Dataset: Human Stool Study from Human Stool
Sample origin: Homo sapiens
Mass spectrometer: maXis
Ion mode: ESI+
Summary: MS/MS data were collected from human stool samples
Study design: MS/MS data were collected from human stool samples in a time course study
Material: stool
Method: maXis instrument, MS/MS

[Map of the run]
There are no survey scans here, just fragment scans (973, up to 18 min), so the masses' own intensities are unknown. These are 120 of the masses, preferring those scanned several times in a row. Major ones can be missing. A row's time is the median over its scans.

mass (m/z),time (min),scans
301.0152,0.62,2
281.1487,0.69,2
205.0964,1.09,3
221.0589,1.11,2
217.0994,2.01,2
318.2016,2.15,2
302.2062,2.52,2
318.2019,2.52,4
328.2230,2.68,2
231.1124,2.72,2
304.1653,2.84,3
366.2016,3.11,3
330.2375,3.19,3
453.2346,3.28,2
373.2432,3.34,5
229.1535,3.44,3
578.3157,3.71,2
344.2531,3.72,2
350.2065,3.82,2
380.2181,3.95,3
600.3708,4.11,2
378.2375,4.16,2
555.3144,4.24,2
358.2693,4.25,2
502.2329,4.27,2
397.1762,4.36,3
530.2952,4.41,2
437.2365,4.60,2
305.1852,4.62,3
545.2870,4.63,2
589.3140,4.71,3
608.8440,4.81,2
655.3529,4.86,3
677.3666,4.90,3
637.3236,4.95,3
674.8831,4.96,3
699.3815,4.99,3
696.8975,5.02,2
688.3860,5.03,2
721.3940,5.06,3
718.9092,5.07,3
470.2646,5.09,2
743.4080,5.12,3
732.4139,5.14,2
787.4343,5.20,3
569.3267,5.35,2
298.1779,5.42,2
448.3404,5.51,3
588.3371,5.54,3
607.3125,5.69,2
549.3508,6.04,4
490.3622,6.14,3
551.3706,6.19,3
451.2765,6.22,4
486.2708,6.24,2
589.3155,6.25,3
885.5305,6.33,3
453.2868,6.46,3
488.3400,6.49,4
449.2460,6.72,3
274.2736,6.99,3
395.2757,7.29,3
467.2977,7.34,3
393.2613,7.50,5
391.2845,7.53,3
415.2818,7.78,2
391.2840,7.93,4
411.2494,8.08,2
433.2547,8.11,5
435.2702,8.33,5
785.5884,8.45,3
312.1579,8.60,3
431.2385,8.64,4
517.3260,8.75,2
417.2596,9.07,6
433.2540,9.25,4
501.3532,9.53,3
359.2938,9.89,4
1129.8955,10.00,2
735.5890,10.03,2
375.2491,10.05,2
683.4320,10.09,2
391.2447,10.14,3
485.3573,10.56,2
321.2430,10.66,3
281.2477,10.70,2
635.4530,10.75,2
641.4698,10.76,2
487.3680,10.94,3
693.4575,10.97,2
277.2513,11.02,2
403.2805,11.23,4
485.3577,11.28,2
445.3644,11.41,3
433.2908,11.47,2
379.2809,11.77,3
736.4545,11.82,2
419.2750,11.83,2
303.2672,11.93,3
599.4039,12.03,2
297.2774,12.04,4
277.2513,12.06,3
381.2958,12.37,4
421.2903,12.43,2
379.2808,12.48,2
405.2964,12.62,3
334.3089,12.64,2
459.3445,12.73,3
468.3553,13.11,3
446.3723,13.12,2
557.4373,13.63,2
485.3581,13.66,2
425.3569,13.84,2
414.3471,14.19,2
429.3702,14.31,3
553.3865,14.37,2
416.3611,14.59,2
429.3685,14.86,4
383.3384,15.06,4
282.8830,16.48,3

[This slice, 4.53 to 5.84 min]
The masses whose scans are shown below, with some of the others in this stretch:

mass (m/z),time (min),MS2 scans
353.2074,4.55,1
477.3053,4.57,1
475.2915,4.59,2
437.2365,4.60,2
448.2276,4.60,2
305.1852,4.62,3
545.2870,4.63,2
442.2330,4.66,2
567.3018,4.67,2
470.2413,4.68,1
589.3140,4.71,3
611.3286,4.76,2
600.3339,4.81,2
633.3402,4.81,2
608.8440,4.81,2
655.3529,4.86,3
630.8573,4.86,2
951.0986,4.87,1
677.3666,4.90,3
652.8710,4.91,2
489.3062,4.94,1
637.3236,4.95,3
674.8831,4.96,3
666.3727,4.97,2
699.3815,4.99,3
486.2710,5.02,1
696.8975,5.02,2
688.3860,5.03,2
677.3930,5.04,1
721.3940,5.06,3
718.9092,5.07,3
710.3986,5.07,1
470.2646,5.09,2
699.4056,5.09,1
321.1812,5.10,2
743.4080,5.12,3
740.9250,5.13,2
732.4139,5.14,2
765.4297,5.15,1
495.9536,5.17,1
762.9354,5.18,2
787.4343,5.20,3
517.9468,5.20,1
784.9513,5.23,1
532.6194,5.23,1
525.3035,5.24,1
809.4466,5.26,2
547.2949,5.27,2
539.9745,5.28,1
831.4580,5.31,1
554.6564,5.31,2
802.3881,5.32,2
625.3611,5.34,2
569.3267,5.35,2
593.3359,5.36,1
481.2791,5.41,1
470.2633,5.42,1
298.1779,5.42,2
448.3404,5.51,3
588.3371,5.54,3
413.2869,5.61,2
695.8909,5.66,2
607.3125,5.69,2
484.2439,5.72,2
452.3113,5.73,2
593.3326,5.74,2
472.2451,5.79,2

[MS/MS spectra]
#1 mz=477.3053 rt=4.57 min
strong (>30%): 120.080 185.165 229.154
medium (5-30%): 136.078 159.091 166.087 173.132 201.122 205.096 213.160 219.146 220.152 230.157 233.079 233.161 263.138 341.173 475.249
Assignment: Tentative composition C25H41N4O5+.
Annotated peaks: 120.080 C8H10N+; 159.091 C10H11N2+; 166.087 C9H12NO2+; 173.132 C13H17+; 185.165 C10H21N2O+; 201.122 C9H17N2O3+; 205.096 C11H13N2O2+; 213.160 C11H21N2O2+; 229.154 C11H21N2O3+; 233.161 C9H21N4O3+; 263.138 C14H19N2O3+

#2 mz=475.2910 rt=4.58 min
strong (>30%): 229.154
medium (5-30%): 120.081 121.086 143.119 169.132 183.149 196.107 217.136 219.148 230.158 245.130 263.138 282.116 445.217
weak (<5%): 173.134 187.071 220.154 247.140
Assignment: Tentative composition C25H39N4O5+.
Annotated peaks: 120.081 C8H10N+; 143.119 C7H15N2O+; 183.149 C10H19N2O+; 187.071 C7H11N2O4+; 196.107 C9H14N3O2+; 219.148 C13H19N2O+; 229.154 C11H21N2O3+; 245.130 C14H17N2O2+; 247.140 C9H19N4O4+; 263.138 C14H19N2O3+

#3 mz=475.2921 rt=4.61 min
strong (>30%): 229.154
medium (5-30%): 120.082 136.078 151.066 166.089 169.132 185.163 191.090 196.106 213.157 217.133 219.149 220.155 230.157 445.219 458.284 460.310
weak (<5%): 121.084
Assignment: Tentative composition C25H39N4O5+. This scan alone may not settle the call.
Annotated peaks: 120.082 C8H10N+; 217.133 C13H17N2O+; 219.149 C13H19N2O+; 220.155 C10H22NO4+; 229.154 C11H21N2O3+

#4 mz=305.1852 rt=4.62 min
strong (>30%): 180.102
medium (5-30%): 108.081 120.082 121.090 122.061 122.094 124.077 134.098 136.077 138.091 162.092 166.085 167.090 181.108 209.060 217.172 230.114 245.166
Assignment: Tentative composition C17H25N2O3+.
Annotated peaks: 108.081 C7H10N+; 120.082 C8H10N+; 122.061 C7H8NO+; 124.077 C7H10NO+; 136.077 C8H10NO+; 138.091 C8H12NO+; 162.092 C10H12NO+; 166.085 C9H12NO2+; 180.102 C10H14NO2+; 245.166 C15H21N2O+ (loss of C2H4O2)

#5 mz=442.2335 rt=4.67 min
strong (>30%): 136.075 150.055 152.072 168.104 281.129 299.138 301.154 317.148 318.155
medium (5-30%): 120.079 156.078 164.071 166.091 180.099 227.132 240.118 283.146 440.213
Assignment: Tentative composition C24H32N3O5+. This scan alone may not settle the call.
Annotated peaks: 136.075 C8H10NO+; 150.055 C8H8NO2+; 164.071 C9H10NO2+; 281.129 C17H17N2O2+; 299.138 C17H19N2O3+; 301.154 C17H21N2O3+; 317.148 C17H21N2O4+

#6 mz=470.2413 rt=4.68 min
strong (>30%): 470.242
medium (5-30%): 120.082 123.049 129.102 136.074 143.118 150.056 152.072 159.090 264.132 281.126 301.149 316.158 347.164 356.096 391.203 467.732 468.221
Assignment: By mass alone: 152.072 C8H10NO2+, 120.082 C8H10N+. Commonly read as 120.082 (phenylalanine immonium), though other structures fit.

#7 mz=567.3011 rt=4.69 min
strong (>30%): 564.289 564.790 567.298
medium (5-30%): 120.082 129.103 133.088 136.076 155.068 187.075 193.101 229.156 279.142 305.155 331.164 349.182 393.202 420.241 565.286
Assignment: By mass alone: 129.103 C6H13N2O+, 120.082 C8H10N+. Commonly read as 120.082 (phenylalanine immonium), though other structures fit.

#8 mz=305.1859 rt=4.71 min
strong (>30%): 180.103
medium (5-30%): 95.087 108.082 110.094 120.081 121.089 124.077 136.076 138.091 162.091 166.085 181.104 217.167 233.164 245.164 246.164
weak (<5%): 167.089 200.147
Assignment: Ion C17H25N2O3+, likely [M+H]+ of C17H24N2O3; structure open. This scan alone may not settle the call.
Annotated peaks: 108.082 C7H10N+; 120.081 C8H10N+; 124.077 C7H10NO+; 136.076 C8H10NO+; 138.091 C8H12NO+; 162.091 C10H12NO+; 166.085 C9H12NO2+; 180.103 C10H14NO2+; 233.164 C14H21N2O+ (loss of C3H4O2); 245.164 C15H21N2O+ (loss of C2H4O2)

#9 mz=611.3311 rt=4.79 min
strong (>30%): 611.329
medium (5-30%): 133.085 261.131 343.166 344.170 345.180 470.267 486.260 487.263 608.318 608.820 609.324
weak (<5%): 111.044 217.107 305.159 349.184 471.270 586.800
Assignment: No annotation.

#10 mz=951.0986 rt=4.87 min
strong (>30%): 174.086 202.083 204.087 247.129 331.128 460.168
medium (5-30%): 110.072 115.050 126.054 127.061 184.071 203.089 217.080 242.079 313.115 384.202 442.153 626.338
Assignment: By mass alone: 174.086 C6H12N3O3+.

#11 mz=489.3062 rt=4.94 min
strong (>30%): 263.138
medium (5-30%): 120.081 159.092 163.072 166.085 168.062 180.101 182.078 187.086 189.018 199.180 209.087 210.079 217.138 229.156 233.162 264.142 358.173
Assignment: Ion C26H41N4O5+, likely [M+H]+ of C26H40N4O5; structure open. Likely class: Polypeptides. This scan alone may not settle the call.
Structure candidates for C26H40N4O5 [M+H]+, most likely first: CCC(C)C(NC(=O)C(N)CC(C)C)C(=O)N1CCCC1C(=O)NC(Cc1ccccc1)C(=O)O (in silico) 0.05; CCC(C)C(N)C(=O)NC(C(=O)N1CCCC1C(=O)NC(Cc1ccccc1)C(=O)O)C(C)CC (in silico) 0.04; CC(C)CC(N)C(=O)NC(CC(C)C)C(=O)N1CCCC1C(=O)NC(Cc1ccccc1)C(=O)O (in silico) 0.03; CCC(C)C(N)C(=O)NC(CC(C)C)C(=O)N1CCCC1C(=O)NC(Cc1ccccc1)C(=O)O (in silico) 0.03; none of these 0.85
Annotated peaks: 120.081 C8H10N+; 159.092 C10H11N2+; 163.072 C5H11N2O4+; 166.085 C9H12NO2+; 168.062 C3H10N3O5+; 182.078 C4H12N3O5+; 187.086 C11H11N2O+; 199.180 C11H23N2O+; 209.087 C5H13N4O5+; 229.156 C11H21N2O3+; 263.138 C14H19N2O3+; 358.173 C19H24N3O4+

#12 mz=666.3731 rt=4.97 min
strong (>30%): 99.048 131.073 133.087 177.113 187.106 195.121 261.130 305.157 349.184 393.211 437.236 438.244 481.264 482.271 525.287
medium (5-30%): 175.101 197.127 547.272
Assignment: No annotation.

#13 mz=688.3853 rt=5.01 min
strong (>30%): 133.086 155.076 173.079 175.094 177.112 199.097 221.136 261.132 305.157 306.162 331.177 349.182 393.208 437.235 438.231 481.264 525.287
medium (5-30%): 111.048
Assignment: No confident match or formula.

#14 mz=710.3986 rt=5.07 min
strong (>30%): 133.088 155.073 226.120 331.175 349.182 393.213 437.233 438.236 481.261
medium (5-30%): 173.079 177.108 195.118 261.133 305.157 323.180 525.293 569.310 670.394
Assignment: No confident match or formula.

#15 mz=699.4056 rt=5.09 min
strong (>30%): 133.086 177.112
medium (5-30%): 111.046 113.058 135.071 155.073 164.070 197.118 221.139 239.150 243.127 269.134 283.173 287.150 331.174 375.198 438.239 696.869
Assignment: Ranked ion formulas (unconfirmed): C42H53F2N4O3+ 0.32.

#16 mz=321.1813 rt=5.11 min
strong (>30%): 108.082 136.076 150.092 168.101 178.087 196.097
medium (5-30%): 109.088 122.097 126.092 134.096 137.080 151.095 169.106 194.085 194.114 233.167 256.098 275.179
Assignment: Ion C17H25N2O4+, likely [M+H]+ of C17H24N2O4; structure open.
Annotated peaks: 108.082 C7H10N+; 122.097 C8H12N+; 126.092 C7H12NO+; 134.096 C9H12N+; 136.076 C8H10NO+; 150.092 C9H12NO+; 168.101 C9H14NO2+; 178.087 C10H12NO2+; 196.097 C10H14NO3+; 233.167 C14H21N2O+ (loss of C3H4O3)

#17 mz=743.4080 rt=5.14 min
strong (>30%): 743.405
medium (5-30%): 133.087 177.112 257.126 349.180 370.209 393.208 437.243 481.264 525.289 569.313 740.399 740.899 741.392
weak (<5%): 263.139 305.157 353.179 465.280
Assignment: Not annotated.

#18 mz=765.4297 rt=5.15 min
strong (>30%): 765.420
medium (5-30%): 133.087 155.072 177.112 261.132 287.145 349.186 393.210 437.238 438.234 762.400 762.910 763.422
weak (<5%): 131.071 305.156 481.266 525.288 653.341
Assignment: Tentative composition C37H65O16+. This scan alone may not settle the call.
Structure candidates for C37H64O16 [M+H]+, most likely first: O=C(O)CCCCC(=O)OCCOCCOCCOCCOCCOCCOCCOCCOCCOCCOCCOCCOCc1ccccc1 0.10; none of these 0.90
Annotated peaks: 131.071 C6H11O3+; 133.087 C6H13O3+; 177.112 C8H17O4+; 261.132 C12H21O6+; 287.145 C21H19O+; 305.156 C21H21O2+; 349.186 C16H29O8+; 393.210 C18H33O9+; 437.238 C20H37O10+; 481.266 C22H41O11+; 525.288 C24H45O12+; 653.341 C30H53O15+; 765.420 C37H65O16+ (precursor)

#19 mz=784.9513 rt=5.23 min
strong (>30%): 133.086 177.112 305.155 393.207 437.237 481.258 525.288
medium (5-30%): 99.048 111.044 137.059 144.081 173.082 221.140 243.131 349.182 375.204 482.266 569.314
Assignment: By mass alone: 144.081 C10H10N+.

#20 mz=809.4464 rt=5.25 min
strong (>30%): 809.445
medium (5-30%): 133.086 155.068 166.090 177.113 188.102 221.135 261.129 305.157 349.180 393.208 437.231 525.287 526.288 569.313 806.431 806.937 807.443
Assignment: Not annotated.

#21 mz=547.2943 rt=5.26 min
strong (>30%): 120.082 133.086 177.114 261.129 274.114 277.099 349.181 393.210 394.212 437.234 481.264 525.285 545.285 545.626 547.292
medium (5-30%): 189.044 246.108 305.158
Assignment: By mass alone: 120.082 C8H10N+. Commonly read as 120.082 (phenylalanine immonium), though other structures fit.

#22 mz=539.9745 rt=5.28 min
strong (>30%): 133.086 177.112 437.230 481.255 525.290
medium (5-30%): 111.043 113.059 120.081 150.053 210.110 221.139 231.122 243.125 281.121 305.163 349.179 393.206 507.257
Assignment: By mass alone: 120.081 C8H10N+. Commonly read as 120.081 (phenylalanine immonium), though other structures fit.

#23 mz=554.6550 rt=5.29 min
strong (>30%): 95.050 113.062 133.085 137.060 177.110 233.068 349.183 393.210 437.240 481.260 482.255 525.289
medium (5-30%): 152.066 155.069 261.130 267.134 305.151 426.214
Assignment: No annotation.

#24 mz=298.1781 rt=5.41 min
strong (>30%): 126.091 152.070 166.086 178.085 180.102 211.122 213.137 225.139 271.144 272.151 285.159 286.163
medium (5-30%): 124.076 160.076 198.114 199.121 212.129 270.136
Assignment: Unassigned.

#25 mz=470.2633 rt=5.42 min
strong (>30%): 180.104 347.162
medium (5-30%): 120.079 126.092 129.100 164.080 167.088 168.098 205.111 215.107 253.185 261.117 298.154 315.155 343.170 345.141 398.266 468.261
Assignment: Tentative composition C26H36N3O5+. This scan alone may not settle the call.

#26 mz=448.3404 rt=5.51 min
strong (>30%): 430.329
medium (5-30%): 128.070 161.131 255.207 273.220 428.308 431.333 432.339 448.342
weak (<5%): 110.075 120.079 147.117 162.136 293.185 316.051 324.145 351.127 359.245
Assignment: Ion formula C27H46NO4+; adduct and structure open. This scan alone may not settle the call.
Annotated peaks: 128.070 C6H10NO2+; 147.117 C11H15+; 161.131 C12H17+; 273.220 C19H29O+; 430.329 C27H44NO3+ (loss of H2O); 448.342 C27H46NO4+ (precursor)

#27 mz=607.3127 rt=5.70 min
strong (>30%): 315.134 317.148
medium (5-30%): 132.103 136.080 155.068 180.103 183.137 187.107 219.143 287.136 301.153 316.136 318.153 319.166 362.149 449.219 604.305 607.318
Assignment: Ion C33H43N4O7+, likely [M+H]+ of C33H42N4O7; structure open. Likely class: Tetrapyrroles and derivatives. This scan alone may not settle the call.
Annotated peaks: 132.103 C6H14NO2+; 180.103 C10H14NO2+; 183.137 C11H19O2+; 187.107 C8H15N2O3+; 287.136 C11H19N4O5+; 315.134 C17H19N2O4+; 319.166 C17H23N2O4+; 362.149 C21H20N3O3+; 607.318 C33H43N4O7+ (precursor)

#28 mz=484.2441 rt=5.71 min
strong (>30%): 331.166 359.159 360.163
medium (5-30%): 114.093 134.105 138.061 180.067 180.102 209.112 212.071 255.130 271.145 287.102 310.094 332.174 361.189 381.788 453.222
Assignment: Ion formula C26H34N3O6+; adduct and structure open. Likely class: Tetrapyrroles and derivatives. This scan alone may not settle the call.
Annotated peaks: 114.093 C6H12NO+; 180.102 C10H14NO2+; 209.112 C7H17N2O5+; 212.071 C13H10NO2+; 271.145 C16H19N2O2+; 287.102 C15H15N2O4+; 331.166 C18H23N2O4+; 332.174 C21H22N3O+; 359.159 C19H23N2O5+; 361.189 C23H25N2O2+

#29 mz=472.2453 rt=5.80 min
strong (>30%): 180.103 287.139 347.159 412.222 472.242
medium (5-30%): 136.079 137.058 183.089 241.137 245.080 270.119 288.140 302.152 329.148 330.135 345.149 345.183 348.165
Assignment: Ion C25H34N3O6+, likely [M+H]+ of C25H33N3O6; structure open. Likely class: Tetrapyrroles and derivatives. This scan alone may not settle the call.
Annotated peaks: 180.103 C10H14NO2+; 245.080 C14H13O4+; 287.139 C16H19N2O3+; 329.148 C18H21N2O4+; 330.135 C18H20NO5+; 345.149 C23H21O3+; 347.159 C18H23N2O5+; 412.222 C23H30N3O4+ (loss of C2H4O2); 472.242 C25H34N3O6+ (precursor)

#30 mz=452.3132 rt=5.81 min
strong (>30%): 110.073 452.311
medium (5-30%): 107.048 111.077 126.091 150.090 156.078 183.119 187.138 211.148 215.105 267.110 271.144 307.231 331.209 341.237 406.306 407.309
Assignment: Ion C24H42N3O5+, likely [M+H]+ of C24H41N3O5; structure open. Likely class: Carboxylic acids and derivatives. This scan alone may not settle the call.
Structure candidates for C24H41N3O5 [M+H]+, most likely first: O=C(O)CCCCCCCCCCCCCCCCC(=O)NC(Cc1cnc[nH]1)C(=O)O (in silico) 0.10; O=C(CCCCCCCC1OC1CCCCCCCCO)NC(Cc1cnc[nH]1)C(=O)O (in silico) 0.03; none of these 0.87
Annotated peaks: 126.091 C7H12NO+; 150.090 C9H12NO+; 211.148 C16H19+; 406.306 C23H40N3O3+ (loss of CH2O2); 452.311 C24H42N3O5+ (precursor)

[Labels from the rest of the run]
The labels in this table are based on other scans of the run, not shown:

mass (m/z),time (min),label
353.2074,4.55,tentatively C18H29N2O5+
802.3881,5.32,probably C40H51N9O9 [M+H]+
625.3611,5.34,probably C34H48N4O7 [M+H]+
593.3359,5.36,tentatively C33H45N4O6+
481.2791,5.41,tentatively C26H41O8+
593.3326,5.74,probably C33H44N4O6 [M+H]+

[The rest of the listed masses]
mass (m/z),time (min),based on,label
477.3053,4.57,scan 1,tentatively C25H41N4O5+
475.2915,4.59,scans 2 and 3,tentatively C25H39N4O5+
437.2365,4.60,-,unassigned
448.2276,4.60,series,"probably a PEG-type polymer or detergent, one of a series 44.026 Da apart in neutral mass"
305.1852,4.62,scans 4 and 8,probably C17H24N2O3 [M+H]+
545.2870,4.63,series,"probably a PEG-type polymer or detergent, one of a series 44.026 Da apart in neutral mass"
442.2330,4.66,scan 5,tentatively C24H32N3O5+
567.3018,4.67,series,"probably a PEG-type polymer or detergent, one of a series 44.026 Da apart in neutral mass"
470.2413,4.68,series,"probably a PEG-type polymer or detergent, one of a series 44.026 Da apart in neutral mass"
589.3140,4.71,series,"probably a PEG-type polymer or detergent, one of a series 44.026 Da apart in neutral mass"
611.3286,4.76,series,"probably a PEG-type polymer or detergent, one of a series 44.026 Da apart in neutral mass"
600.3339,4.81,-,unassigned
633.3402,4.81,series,"probably a PEG-type polymer or detergent, one of a series 44.026 Da apart in neutral mass"
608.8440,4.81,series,"probably a PEG-type polymer or detergent, one of a series 44.026 Da apart in neutral mass"
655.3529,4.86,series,"probably a PEG-type polymer or detergent, one of a series 44.026 Da apart in neutral mass"
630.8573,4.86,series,"probably a PEG-type polymer or detergent, one of a series 44.026 Da apart in neutral mass"
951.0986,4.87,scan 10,unassigned
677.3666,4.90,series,"probably a PEG-type polymer or detergent, one of a series 44.026 Da apart in neutral mass"
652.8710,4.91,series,"probably a PEG-type polymer or detergent, one of a series 44.026 Da apart in neutral mass"
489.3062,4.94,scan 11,probably C26H40N4O5 [M+H]+
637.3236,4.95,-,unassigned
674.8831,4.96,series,"probably a PEG-type polymer or detergent, one of a series 44.026 Da apart in neutral mass"
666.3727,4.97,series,"probably a PEG-type polymer or detergent, one of a series 44.026 Da apart in neutral mass"
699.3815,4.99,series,"probably a PEG-type polymer or detergent, one of a series 44.026 Da apart in neutral mass"
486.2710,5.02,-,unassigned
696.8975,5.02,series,"probably a PEG-type polymer or detergent, one of a series 44.026 Da apart in neutral mass"
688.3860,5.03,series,"probably a PEG-type polymer or detergent, one of a series 44.026 Da apart in neutral mass"
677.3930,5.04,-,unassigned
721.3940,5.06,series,"probably a PEG-type polymer or detergent, one of a series 44.026 Da apart in neutral mass"
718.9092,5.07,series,"probably a PEG-type polymer or detergent, one of a series 44.026 Da apart in neutral mass"
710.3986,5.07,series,"probably a PEG-type polymer or detergent, one of a series 44.026 Da apart in neutral mass"
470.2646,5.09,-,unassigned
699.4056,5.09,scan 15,unassigned
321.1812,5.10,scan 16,probably C17H24N2O4 [M+H]+
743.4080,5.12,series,"probably a PEG-type polymer or detergent, one of a series 44.026 Da apart in neutral mass"
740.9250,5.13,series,"probably a PEG-type polymer or detergent, one of a series 44.026 Da apart in neutral mass"
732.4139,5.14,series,"probably a PEG-type polymer or detergent, one of a series 44.026 Da apart in neutral mass"
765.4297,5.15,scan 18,tentatively C37H65O16+
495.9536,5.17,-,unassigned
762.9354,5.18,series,"probably a PEG-type polymer or detergent, one of a series 44.026 Da apart in neutral mass"
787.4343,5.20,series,"probably a PEG-type polymer or detergent, one of a series 44.026 Da apart in neutral mass"
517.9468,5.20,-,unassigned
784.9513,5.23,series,"probably a PEG-type polymer or detergent, one of a series 44.026 Da apart in neutral mass"
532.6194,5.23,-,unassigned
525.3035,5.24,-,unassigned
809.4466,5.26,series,"probably a PEG-type polymer or detergent, one of a series 44.026 Da apart in neutral mass"
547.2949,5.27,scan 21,unassigned
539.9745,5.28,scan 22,unassigned
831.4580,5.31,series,"probably a PEG-type polymer or detergent, one of a series 44.026 Da apart in neutral mass"
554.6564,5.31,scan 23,unassigned
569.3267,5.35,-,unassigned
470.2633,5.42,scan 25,tentatively C26H36N3O5+
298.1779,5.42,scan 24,unassigned
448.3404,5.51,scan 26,probably C27H46NO4+
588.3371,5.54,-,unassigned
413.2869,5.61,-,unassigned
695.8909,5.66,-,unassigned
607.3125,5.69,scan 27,probably C33H42N4O7 [M+H]+
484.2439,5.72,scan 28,probably C26H34N3O6+
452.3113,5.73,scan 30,probably C24H41N3O5 [M+H]+
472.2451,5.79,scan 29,probably C25H33N3O6 [M+H]+